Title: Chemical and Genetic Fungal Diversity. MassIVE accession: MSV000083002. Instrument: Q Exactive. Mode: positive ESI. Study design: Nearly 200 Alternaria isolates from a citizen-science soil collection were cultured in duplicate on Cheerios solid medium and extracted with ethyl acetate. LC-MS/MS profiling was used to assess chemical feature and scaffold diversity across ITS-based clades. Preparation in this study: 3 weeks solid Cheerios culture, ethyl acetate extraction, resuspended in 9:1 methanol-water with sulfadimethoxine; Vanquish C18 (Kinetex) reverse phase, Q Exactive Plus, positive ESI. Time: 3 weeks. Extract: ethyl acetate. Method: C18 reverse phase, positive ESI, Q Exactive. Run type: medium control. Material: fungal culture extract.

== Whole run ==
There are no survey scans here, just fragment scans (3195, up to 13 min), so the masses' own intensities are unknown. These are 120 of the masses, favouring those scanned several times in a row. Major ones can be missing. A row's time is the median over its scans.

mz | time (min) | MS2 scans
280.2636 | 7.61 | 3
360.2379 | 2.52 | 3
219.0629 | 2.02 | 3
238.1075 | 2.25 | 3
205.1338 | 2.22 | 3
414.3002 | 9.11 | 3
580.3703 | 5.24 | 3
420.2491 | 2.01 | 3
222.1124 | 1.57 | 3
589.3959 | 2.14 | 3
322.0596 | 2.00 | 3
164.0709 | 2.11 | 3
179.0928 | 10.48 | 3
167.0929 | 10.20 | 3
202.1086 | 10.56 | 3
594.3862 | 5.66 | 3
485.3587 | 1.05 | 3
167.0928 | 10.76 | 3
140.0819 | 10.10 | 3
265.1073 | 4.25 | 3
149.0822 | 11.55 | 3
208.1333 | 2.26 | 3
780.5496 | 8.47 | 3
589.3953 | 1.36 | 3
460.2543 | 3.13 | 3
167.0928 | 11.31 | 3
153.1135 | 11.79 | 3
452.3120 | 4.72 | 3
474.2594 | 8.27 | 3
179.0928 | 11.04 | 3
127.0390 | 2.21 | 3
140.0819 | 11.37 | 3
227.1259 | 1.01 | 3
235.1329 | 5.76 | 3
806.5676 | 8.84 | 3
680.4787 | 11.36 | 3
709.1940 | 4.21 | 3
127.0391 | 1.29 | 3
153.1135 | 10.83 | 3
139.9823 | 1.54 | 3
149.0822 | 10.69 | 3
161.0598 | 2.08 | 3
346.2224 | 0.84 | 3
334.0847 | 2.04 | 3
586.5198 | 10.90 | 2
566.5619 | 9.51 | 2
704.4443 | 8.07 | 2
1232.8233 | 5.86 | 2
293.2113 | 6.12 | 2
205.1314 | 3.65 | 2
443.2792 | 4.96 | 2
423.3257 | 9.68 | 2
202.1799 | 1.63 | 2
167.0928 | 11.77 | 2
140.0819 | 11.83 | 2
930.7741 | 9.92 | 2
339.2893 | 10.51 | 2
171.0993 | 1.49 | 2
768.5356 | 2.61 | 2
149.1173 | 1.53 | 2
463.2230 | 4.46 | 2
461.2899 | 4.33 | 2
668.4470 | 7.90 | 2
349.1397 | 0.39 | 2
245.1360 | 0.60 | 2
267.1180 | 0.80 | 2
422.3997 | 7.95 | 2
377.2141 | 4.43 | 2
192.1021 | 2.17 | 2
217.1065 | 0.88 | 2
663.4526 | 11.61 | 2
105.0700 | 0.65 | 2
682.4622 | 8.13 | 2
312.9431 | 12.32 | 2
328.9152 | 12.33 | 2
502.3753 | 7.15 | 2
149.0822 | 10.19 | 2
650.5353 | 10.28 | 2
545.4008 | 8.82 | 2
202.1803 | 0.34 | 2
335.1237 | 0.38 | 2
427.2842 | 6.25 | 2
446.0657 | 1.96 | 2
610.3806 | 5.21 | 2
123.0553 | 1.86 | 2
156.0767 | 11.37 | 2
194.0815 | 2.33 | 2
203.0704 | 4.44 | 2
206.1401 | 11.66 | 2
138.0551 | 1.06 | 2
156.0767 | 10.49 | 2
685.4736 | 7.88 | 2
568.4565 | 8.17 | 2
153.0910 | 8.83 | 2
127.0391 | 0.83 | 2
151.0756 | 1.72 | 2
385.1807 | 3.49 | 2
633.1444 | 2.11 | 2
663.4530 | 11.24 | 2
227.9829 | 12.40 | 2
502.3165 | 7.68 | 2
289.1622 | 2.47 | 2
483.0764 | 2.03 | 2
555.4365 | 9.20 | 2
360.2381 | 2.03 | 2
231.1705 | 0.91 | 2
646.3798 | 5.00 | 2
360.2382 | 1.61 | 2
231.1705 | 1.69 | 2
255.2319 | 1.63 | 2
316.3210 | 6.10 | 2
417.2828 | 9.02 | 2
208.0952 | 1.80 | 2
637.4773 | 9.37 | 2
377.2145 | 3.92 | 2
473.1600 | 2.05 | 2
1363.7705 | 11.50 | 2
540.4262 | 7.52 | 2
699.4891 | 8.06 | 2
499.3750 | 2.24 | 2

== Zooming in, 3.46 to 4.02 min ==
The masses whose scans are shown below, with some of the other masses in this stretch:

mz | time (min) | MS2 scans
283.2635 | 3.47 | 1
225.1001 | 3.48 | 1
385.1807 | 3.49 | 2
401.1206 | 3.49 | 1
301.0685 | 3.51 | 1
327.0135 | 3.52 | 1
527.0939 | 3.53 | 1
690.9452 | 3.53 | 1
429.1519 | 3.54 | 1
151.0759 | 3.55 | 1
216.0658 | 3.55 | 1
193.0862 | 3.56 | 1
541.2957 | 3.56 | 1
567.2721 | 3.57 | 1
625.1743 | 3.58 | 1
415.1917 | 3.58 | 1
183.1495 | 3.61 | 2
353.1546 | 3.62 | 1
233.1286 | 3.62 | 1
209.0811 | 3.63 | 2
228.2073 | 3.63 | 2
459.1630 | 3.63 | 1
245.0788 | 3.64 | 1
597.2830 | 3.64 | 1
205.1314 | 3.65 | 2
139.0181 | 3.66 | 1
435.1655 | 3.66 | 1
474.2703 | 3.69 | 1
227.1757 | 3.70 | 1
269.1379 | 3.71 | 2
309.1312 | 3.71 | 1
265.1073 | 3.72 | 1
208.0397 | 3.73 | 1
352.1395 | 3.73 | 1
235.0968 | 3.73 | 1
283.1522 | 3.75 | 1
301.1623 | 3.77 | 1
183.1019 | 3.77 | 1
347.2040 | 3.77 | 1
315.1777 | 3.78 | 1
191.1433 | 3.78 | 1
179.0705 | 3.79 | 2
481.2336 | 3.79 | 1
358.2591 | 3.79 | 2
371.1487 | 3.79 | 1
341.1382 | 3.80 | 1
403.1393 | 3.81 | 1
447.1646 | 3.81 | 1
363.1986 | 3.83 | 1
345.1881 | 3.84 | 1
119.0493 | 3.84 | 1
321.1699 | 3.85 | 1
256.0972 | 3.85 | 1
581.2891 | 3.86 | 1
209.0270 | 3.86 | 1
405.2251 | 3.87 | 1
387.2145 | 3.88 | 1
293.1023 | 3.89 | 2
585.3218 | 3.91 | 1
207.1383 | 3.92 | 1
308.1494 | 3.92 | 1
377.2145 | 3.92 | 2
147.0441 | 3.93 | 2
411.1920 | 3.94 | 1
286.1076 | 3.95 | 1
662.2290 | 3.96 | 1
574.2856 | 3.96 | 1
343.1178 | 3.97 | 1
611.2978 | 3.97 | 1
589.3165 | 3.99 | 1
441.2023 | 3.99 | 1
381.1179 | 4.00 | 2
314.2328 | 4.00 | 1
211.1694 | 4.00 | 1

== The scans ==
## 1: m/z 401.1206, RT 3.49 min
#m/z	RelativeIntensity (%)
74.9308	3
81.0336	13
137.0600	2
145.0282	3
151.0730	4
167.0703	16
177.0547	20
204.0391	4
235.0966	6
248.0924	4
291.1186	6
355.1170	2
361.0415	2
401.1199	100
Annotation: C19H22NaO8+; most likely C19H22O8 as [M+Na]+. No structure assigned. Estimated probability 0.98.
Peak formulas, by exact mass:
  401.1199 = C19H22NaO8+ precursor
  235.0966 = C13H15O4+
  204.0391 = C9H9NaO4+•
  177.0547 = C10H9O3+
  167.0703 = C9H11O3+
  151.0730 = C7H12NaO2+
  145.0282 = C9H5O2+
  137.0600 = C8H9O2+
  81.0336 = C5H5O+
Chance of each structure for C19H22O8 [M+Na]+:
  COc1cc(C(O)C(CO)Oc2c(OC)cc(C=O)cc2OC)ccc1O (0.11)
  COC(=O)c1ccc(OC(CO)C(O)c2ccc(O)c(OC)c2)c(OC)c1 (0.09)
  not listed (0.80)

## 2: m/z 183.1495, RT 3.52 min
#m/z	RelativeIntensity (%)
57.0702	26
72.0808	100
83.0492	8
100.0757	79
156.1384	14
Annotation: The ion is C10H19N2O+. Estimated probability 1.00.
Peak formulas, by exact mass:
  156.1384 = C9H18NO+ (HCN lost)
  100.0757 = C5H10NO+ (C5H9N lost)
  83.0492 = C5H7O+
  72.0808 = C4H10N+
  57.0702 = C4H9+

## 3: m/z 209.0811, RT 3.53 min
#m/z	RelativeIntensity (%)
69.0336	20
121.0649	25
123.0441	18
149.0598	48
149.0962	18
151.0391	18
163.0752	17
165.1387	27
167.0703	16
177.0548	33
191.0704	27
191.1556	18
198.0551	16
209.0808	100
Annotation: The ion is best explained as C11H13O4+.
Peak formulas, by exact mass:
  209.0808 = C11H13O4+ precursor
  191.0704 = C11H11O3+ (H2O lost)
  177.0548 = C10H9O3+ (CH4O lost)
  167.0703 = C9H11O3+ (C2H2O lost)
  163.0752 = C10H11O2+ (CH2O2 lost)
  151.0391 = C8H7O3+ (C3H6O lost)
  149.0598 = C9H9O2+ (C2H4O2 lost)
  123.0441 = C7H7O2+ (C4H6O2 lost)
  121.0649 = C8H9O+ (C3H4O3 lost)
  69.0336 = C4H5O+

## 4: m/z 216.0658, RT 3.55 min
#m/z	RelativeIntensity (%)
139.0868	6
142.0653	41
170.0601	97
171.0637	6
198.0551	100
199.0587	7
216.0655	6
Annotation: C12H10NO3+; most likely C12H9NO3 as [M+H]+. No structure assigned. Estimated probability 0.95.
Peak formulas, by exact mass:
  216.0655 = C12H10NO3+ precursor
  198.0551 = C12H8NO2+ (H2O lost)
  170.0601 = C11H8NO+ (CH2O2 lost)
  142.0653 = C10H8N+ (C2H2O3 lost)

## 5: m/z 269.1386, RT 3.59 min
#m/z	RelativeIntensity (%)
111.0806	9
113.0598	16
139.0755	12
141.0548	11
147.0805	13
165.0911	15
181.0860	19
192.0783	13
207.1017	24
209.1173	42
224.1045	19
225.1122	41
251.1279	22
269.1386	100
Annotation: The ion is C14H21O5+. Estimated probability 1.00.
Peak formulas, by exact mass:
  269.1386 = C14H21O5+ precursor
  251.1279 = C14H19O4+ (H2O lost)
  225.1122 = C12H17O4+ (C2H4O lost)
  224.1045 = C12H16O4+•
  209.1173 = C12H17O3+ (C2H4O2 lost)
  207.1017 = C12H15O3+ (C2H6O2 lost)
  192.0783 = C11H12O3+•
  181.0860 = C10H13O3+ (C4H8O2 lost)
  165.0911 = C10H13O2+
  147.0805 = C10H11O+
  141.0548 = C7H9O3+
  139.0755 = C8H11O2+
  113.0598 = C6H9O2+
  111.0806 = C7H11O+

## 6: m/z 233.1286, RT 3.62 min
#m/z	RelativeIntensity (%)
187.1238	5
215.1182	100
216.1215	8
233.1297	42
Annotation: The ion is C13H17N2O2+. Estimated probability 1.00.
Peak formulas, by exact mass:
  233.1297 = C13H17N2O2+ precursor
  215.1182 = C13H15N2O+ (H2O lost)
  187.1238 = C12H15N2+ (CH2O2 lost)

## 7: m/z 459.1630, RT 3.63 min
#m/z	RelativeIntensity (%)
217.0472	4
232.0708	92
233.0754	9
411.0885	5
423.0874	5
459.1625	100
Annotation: C22H28NaO9+; most likely C22H28O9 as [M+Na]+. No structure assigned. Estimated probability 0.95.
Peak formulas, by exact mass:
  459.1625 = C22H28NaO9+ precursor
  232.0708 = C11H13NaO4+•
  217.0472 = C10H10NaO4+
Chance of each structure for C22H28O9 [M+Na]+:
  COc1cc(C(O)C(CO)Oc2c(OC)cc(C=CCO)cc2OC)cc(OC)c1O (0.49)
  not listed (0.51)

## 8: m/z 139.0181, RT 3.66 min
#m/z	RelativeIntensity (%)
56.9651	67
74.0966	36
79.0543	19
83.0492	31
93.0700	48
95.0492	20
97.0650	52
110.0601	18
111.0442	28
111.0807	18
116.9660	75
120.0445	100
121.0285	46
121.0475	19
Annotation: Not annotated.

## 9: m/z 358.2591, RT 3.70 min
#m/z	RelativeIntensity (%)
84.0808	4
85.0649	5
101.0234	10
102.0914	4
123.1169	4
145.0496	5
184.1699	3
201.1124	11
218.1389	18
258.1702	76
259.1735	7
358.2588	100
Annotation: C19H36NO5+; most likely C19H35NO5 as [M+H]+. No structure assigned. Estimated probability 0.99.
Peak formulas, by exact mass:
  358.2588 = C19H36NO5+ precursor
  258.1702 = C13H24NO4+
  218.1389 = C10H20NO4+
  201.1124 = C10H17O4+
  184.1699 = C11H22NO+
  145.0496 = C6H9O4+
  123.1169 = C9H15+
  102.0914 = C5H12NO+
  101.0234 = C4H5O3+
  85.0649 = C5H9O+
  84.0808 = C5H10N+
Chance of each structure for C19H35NO5 [M+H]+:
  CCCCOC(=O)CCC(=O)OCCN1C(C)(C)CC(O)CC1(C)C (in silico) (0.20)
  CC(C)COC(=O)CCC(=O)OCCN1C(C)(C)CC(O)CC1(C)C (in silico) (0.03)
  not listed (0.77)

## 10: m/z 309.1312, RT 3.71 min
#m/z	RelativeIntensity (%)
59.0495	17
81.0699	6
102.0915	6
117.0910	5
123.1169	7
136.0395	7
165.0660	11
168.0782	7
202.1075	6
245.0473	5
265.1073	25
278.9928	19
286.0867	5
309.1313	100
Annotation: By mass alone: 123.1169 C9H15+, 117.0910 C6H13O2+, 102.0915 C5H12NO+, 81.0699 C6H9+, 59.0495 C3H7O+.

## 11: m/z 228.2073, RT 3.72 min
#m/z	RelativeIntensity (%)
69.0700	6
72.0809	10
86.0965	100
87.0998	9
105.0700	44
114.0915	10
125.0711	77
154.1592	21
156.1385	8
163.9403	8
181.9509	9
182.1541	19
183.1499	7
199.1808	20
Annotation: Ion formula probably C12H26N3O+. This scan alone may not settle the call. Estimated probability 0.88.
Peak formulas, by exact mass:
  199.1808 = C11H23N2O+ (CH3N lost)
  183.1499 = C10H19N2O+ (C2H7N lost)
  182.1541 = C11H20NO+ (CH6N2 lost)
  156.1385 = C9H18NO+ (C3H8N2 lost)
  154.1592 = C10H20N+ (C2H6N2O lost)
  125.0711 = C6H9N2O+
  114.0915 = C6H12NO+
  105.0700 = C8H9+
  86.0965 = C5H12N+
  72.0809 = C4H10N+
  69.0700 = C5H9+

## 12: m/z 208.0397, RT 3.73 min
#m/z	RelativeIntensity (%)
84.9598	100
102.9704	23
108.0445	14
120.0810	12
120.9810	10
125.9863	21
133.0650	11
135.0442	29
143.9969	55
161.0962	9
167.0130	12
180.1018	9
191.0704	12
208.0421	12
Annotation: Unknown.

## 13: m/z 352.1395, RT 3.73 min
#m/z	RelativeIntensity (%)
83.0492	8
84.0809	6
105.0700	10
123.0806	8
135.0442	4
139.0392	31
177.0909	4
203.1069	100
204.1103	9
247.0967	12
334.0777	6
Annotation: Ion formula probably C17H22NO7+. Estimated probability 0.89.
Peak formulas, by exact mass:
  247.0967 = C14H15O4+
  203.1069 = C13H15O2+
  177.0909 = C11H13O2+
  139.0392 = C7H7O3+
  135.0442 = C8H7O2+
  123.0806 = C8H11O+
  105.0700 = C8H9+
  84.0809 = C5H10N+
  83.0492 = C5H7O+

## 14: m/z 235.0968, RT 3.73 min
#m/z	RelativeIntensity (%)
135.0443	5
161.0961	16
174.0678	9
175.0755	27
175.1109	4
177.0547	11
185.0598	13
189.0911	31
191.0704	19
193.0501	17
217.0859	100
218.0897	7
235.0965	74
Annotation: C13H15O4+; most likely C13H14O4 as [M+H]+. No structure assigned. Estimated probability 0.82.
Peak formulas, by exact mass:
  235.0965 = C13H15O4+ precursor
  217.0859 = C13H13O3+ (H2O lost)
  193.0501 = C10H9O4+ (C3H6 lost)
  191.0704 = C11H11O3+ (C2H4O lost)
  189.0911 = C12H13O2+ (CH2O2 lost)
  185.0598 = C12H9O2+
  177.0547 = C10H9O3+ (C3H6O lost)
  175.0755 = C11H11O2+ (C2H4O2 lost)
  161.0961 = C11H13O+ (C2H2O3 lost)
  135.0443 = C8H7O2+

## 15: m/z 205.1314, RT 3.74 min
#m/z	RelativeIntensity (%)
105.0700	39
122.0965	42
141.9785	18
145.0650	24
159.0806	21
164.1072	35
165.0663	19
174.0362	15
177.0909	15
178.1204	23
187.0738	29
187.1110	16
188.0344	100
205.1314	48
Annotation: Ion formula probably C10H18N2NaO+. This scan alone may not settle the call.

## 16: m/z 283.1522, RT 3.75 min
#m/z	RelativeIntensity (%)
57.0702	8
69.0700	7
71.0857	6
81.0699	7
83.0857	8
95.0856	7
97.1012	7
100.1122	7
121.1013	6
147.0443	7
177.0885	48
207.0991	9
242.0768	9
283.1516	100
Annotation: Ion formula probably C13H24NaO5+. This ion alone may not settle the call. Estimated probability 0.76.
Peak formulas, by exact mass:
  283.1516 = C13H24NaO5+ precursor
  207.0991 = C10H16NaO3+ (C3H8O2 lost)
  177.0885 = C9H14NaO2+
  121.1013 = C9H13+
  97.1012 = C7H13+
  95.0856 = C7H11+
  83.0857 = C6H11+
  81.0699 = C6H9+
  71.0857 = C5H11+
  69.0700 = C5H9+
  57.0702 = C4H9+

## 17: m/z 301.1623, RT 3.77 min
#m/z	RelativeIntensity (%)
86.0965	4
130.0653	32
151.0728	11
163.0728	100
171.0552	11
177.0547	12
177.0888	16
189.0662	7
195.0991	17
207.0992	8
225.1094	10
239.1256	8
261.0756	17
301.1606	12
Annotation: C11H21N6O4+; most likely C11H20N6O4 as [M+H]+. No structure assigned. Estimated probability 0.86.
Peak formulas, by exact mass:
  301.1606 = C11H21N6O4+ precursor
  239.1256 = C9H15N6O2+ (C2H6O2 lost)
  225.1094 = C8H13N6O2+ (C3H8O2 lost)
  207.0992 = C8H11N6O+
  195.0991 = C7H11N6O+
  177.0888 = C9H11N3O+•
  163.0728 = C6H7N6+
  86.0965 = C5H12N+
Chance of each structure:
  COCNc1nc(N(CO)COC)nc(N(CO)COC)n1 as [M+H-H2O]+ (0.18)
  COCNc1nc(NC(C)=O)nc(N(COC)COC)n1 as [M+H]+ (0.07)
  COCN(CO)c1nc(NCO)nc(N(COC)COC)n1 as [M+H-H2O]+ (0.06)
  COCNc1nc(N(C)COC)nc(N(C=O)COC)n1 as [M+H]+ (0.04)
  not listed (0.65)

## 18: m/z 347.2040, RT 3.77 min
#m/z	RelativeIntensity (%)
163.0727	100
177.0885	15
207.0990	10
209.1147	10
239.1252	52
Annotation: [M+H]+ of C13H26N6O5; best candidate, uncertain: COCNc1nc(N(COC)COC)nc(N(COC)COC)n1. Estimated probability 0.69. Likely class: Triazines.
Peak formulas, by exact mass:
  177.0885 = C7H9N6+
  163.0727 = C6H7N6+
Chance of each structure for C13H26N6O5 [M+H]+:
  COCNc1nc(N(COC)COC)nc(N(COC)COC)n1 (0.69)
  not listed (0.31)

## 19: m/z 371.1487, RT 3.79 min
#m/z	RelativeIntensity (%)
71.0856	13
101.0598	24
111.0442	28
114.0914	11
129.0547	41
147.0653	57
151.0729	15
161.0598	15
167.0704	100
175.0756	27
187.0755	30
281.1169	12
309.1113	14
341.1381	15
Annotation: Ion formula probably C21H23O6+. Estimated probability 0.81.
Peak formulas, by exact mass:
  341.1381 = C20H21O5+ (CH2O lost)
  309.1113 = C19H17O4+ (C2H6O2 lost)
  281.1169 = C18H17O3+ (C3H6O3 lost)
  187.0755 = C12H11O2+
  175.0756 = C11H11O2+
  167.0704 = C9H11O3+
  161.0598 = C10H9O2+
  147.0653 = C6H11O4+
  129.0547 = C6H9O3+
  111.0442 = C6H7O2+
  101.0598 = C5H9O2+
  71.0856 = C5H11+

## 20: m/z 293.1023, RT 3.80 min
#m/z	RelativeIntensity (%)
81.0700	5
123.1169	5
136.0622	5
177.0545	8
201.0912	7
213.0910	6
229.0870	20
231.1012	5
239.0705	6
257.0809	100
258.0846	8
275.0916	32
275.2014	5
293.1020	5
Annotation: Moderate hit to Altenuene, COc1cc(O)c2c(c1)C1=CC(O)C(O)CC1(C)OC2=O; C15H16O6 as [M+H]+. The formula is firmer than the structure. (Organoheterocyclic compounds / Benzopyrans).
Peak formulas, by exact mass:
  293.1020 = C15H17O6+ precursor
  275.0916 = C15H15O5+ (H2O lost)
  257.0809 = C15H13O4+ (2 H2O lost)
  239.0705 = C15H11O3+ (3 H2O lost)
  231.1012 = C14H15O3+ (CH2O3 lost)
  229.0870 = C14H13O3+ (CH2O2 + H2O lost)
  213.0910 = C14H13O2+ (CH4O4 lost)
  201.0912 = C13H13O2+ (C2H4O4 lost)

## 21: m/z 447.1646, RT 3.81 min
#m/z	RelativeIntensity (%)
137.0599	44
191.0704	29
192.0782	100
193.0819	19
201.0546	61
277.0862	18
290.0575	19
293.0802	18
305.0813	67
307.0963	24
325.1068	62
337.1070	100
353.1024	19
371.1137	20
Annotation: C21H28NaO9+; most likely C21H28O9 as [M+Na]+. No structure assigned. This scan alone may not settle the call. Estimated probability 0.72.
Peak formulas, by exact mass:
  337.1070 = C20H17O5+
  325.1068 = C19H17O5+
  307.0963 = C19H15O4+
  305.0813 = C19H13O4+
  293.0802 = C18H13O4+
  277.0862 = C18H13O3+
  201.0546 = C12H9O3+
  192.0782 = C11H12O3+•
  191.0704 = C11H11O3+
  137.0599 = C8H9O2+

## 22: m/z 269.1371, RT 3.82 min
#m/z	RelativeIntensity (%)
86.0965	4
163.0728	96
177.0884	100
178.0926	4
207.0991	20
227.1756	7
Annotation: Ion formula probably C14H21O5+. This scan alone may not settle the call. Some main peaks are unassigned, so the spectrum may be mixed.

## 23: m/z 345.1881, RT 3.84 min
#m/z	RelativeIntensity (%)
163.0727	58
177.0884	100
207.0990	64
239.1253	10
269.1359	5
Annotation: Ion formula probably C15H30NaO7+. This ion alone may not settle the call. Estimated probability 0.59.
Peak formulas, by exact mass:
  269.1359 = C12H22NaO5+ (C3H8O2 lost)
  239.1253 = C11H20NaO4+

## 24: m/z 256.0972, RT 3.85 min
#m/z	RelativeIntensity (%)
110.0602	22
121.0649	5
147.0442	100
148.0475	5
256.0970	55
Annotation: C15H14NO3+; most likely C15H13NO3 as [M+H]+. No structure assigned. Estimated probability 0.99. Likely class: Cinnamic acids and derivatives.
Peak formulas, by exact mass:
  256.0970 = C15H14NO3+ precursor
  147.0442 = C9H7O2+
  121.0649 = C8H9O+
  110.0602 = C6H8NO+
Chance of each structure for C15H13NO3 [M+H]+:
  N,3-bis(4-hydroxyphenyl)prop-2-enamide, O=C(C=Cc1ccc(O)cc1)Nc1ccc(O)cc1 (0.18)
  N-(3-hydroxyphenyl)-3-(4-hydroxyphenyl)prop-2-enamide, O=C(C=Cc1ccc(O)cc1)Nc1cccc(O)c1 (0.04)
  not listed (0.78)

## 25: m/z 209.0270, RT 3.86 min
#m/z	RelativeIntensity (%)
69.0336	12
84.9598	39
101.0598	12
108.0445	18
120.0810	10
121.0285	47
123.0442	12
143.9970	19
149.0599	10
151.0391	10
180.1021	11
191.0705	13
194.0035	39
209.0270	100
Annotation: By mass alone: 123.0442 C7H7O2+, 69.0336 C4H5O+.

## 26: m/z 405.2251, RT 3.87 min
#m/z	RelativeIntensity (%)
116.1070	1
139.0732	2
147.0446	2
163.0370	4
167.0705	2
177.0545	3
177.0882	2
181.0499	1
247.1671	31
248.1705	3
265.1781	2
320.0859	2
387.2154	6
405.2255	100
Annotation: C21H34NaO6+; most likely C21H34O6 as [M+Na]+. No structure assigned. Estimated probability 0.85.
Peak formulas, by exact mass:
  405.2255 = C21H34NaO6+ precursor
  387.2154 = C21H32NaO5+ (H2O lost)
  265.1781 = C14H26NaO3+
  247.1671 = C14H24NaO2+
  181.0499 = C9H9O4+
  177.0882 = C9H14NaO2+
  177.0545 = C10H9O3+
  167.0705 = C9H11O3+
  163.0370 = C7H8NaO3+
  147.0446 = C9H7O2+
  139.0732 = C6H12NaO2+
Chance of each structure for C21H34O6 [M+Na]+:
  BCA 6, CC(CCC(O)C(C)(C)O)C1=CCC(C)(O)C1CC1=C(O)C(O)CCC1=O (0.10)
  Bicycloalternarene B, CC(=CCCC(C)(O)C1CC2=C(CCC(O)C2=O)O1)CCC(O)C(C)(C)O (0.05)
  Bicycloalternarene A, CC(C)=CCCC(C)(O)C(O)CCC(C)(O)C1CC2=C(CCC(O)C2=O)O1 (0.04)
  not listed (0.81)

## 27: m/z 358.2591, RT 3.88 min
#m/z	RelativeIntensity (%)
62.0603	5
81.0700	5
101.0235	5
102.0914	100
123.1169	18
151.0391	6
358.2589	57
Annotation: Ion formula probably C19H36NO5+. Estimated probability 0.61.
Peak formulas, by exact mass:
  358.2589 = C19H36NO5+ precursor
  151.0391 = C8H7O3+
  123.1169 = C9H15+
  102.0914 = C5H12NO+
  101.0235 = C4H5O3+
  81.0700 = C6H9+
  62.0603 = C2H8NO+
Chance of each structure for C19H35NO5 [M+H]+:
  CCCCOC(=O)CCC(=O)OC1CC(C)(C)N(CCO)C(C)(C)C1 (in silico) (0.12)
  not listed (0.88)

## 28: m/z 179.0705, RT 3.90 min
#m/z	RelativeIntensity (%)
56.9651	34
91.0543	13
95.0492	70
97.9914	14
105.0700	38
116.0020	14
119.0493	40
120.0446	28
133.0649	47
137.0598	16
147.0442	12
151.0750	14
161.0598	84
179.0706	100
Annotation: C10H11O3+; most likely C10H10O3 as [M+H]+. No structure assigned. Estimated probability 0.88.
Peak formulas, by exact mass:
  179.0706 = C10H11O3+ precursor
  161.0598 = C10H9O2+ (H2O lost)
  151.0750 = C9H11O2+ (CO lost)
  147.0442 = C9H7O2+ (CH4O lost)
  137.0598 = C8H9O2+ (C2H2O lost)
  133.0649 = C9H9O+ (CH2O2 lost)
  119.0493 = C8H7O+ (C2H4O2 lost)
  105.0700 = C8H9+ (C2H2O3 lost)
  95.0492 = C6H7O+ (C4H4O2 lost)
  91.0543 = C7H7+ (C3H4O3 lost)

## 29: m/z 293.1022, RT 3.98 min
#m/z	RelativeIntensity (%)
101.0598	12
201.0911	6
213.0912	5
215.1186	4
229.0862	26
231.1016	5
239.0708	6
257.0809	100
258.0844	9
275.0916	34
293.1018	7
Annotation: Tentative: Altenuene (C15H16O6, [M+H]+), COc1cc(O)c2c(c1)C1=CC(O)C(O)CC1(C)OC2=O, or a close isomer.
Peak formulas, by exact mass:
  293.1018 = C15H17O6+ precursor
  275.0916 = C15H15O5+ (H2O lost)
  257.0809 = C15H13O4+ (2 H2O lost)
  239.0708 = C15H11O3+ (3 H2O lost)
  231.1016 = C14H15O3+ (CH2O3 lost)
  229.0862 = C14H13O3+ (CH2O2 + H2O lost)
  213.0912 = C14H13O2+ (CH4O4 lost)
  201.0911 = C13H13O2+ (C2H4O4 lost)

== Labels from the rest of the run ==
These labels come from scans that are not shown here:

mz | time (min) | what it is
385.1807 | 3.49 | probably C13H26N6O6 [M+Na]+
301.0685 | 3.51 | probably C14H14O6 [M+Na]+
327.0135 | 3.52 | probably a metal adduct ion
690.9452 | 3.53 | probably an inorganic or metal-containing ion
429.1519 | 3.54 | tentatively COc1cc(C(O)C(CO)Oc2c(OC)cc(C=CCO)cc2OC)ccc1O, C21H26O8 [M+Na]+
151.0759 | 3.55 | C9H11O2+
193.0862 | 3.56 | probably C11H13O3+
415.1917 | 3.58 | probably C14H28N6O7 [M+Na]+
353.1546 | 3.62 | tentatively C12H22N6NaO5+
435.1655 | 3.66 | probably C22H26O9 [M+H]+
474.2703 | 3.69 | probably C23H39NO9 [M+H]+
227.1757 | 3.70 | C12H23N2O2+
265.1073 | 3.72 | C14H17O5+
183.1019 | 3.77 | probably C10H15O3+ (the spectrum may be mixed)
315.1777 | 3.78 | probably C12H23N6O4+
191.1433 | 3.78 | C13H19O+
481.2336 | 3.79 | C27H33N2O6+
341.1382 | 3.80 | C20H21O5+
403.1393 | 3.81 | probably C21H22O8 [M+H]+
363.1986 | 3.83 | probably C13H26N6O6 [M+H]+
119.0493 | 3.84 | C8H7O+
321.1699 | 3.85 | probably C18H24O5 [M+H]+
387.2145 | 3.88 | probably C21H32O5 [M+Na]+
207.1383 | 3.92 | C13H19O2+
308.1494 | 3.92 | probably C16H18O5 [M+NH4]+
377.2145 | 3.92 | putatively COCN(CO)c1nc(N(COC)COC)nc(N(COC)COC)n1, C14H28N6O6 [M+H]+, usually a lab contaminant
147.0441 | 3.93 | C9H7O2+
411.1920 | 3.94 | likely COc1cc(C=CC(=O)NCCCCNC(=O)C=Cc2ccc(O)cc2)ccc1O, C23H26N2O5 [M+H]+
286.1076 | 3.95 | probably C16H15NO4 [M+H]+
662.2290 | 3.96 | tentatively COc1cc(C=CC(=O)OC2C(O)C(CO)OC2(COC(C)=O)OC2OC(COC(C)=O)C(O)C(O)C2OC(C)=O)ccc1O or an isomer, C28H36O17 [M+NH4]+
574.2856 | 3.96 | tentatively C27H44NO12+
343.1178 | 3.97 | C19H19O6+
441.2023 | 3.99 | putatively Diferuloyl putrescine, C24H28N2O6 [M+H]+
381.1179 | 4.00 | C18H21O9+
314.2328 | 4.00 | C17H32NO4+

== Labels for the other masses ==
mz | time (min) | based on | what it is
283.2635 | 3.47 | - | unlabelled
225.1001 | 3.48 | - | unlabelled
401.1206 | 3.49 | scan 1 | probably C19H22O8 [M+Na]+
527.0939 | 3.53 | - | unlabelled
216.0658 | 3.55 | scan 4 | probably C12H9NO3 [M+H]+
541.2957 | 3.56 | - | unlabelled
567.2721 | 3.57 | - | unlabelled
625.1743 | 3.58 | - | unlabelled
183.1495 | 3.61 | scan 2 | C10H19N2O+
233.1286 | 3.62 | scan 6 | C13H17N2O2+
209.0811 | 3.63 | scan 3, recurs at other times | C11H13O4+ (perhaps background, or a peak's tail)
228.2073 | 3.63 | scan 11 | tentatively C12H26N3O+
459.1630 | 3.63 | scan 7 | probably C22H28O9 [M+Na]+
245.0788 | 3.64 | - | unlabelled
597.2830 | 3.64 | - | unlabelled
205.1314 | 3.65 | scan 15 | tentatively C10H18N2NaO+
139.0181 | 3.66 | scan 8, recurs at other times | unlabelled (perhaps background, or a peak's tail)
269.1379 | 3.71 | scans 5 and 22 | C14H21O5+
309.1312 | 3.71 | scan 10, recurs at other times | unlabelled (perhaps background, or a peak's tail)
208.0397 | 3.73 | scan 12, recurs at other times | unlabelled (perhaps background, or a peak's tail)
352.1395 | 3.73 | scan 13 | tentatively C17H22NO7+
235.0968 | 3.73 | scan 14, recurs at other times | probably C13H14O4 [M+H]+ (perhaps background, or a peak's tail)
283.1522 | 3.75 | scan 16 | tentatively C13H24NaO5+
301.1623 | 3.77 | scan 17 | probably C11H20N6O4 [M+H]+
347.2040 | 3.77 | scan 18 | tentatively COCNc1nc(N(COC)COC)nc(N(COC)COC)n1, C13H26N6O5 [M+H]+, usually a lab contaminant
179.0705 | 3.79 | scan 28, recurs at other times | probably C10H10O3 [M+H]+ (perhaps background, or a peak's tail)
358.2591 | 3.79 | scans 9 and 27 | probably C19H35NO5 [M+H]+
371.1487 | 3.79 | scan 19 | tentatively C21H23O6+
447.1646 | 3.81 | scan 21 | probably C21H28O9 [M+Na]+
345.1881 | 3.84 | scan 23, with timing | tentatively C15H30NaO7+, though it may just be [M+H-H2O]+ of the molecule that gives 363.1986 (C13H26N6O6)
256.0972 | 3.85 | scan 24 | probably C15H13NO3 [M+H]+
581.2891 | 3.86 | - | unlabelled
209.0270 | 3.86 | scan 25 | unlabelled
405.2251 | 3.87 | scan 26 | probably C21H34O6 [M+Na]+
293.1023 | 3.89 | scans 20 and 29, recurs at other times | tentatively Altenuene or an isomer, C15H16O6 [M+H]+ (perhaps background, or a peak's tail)
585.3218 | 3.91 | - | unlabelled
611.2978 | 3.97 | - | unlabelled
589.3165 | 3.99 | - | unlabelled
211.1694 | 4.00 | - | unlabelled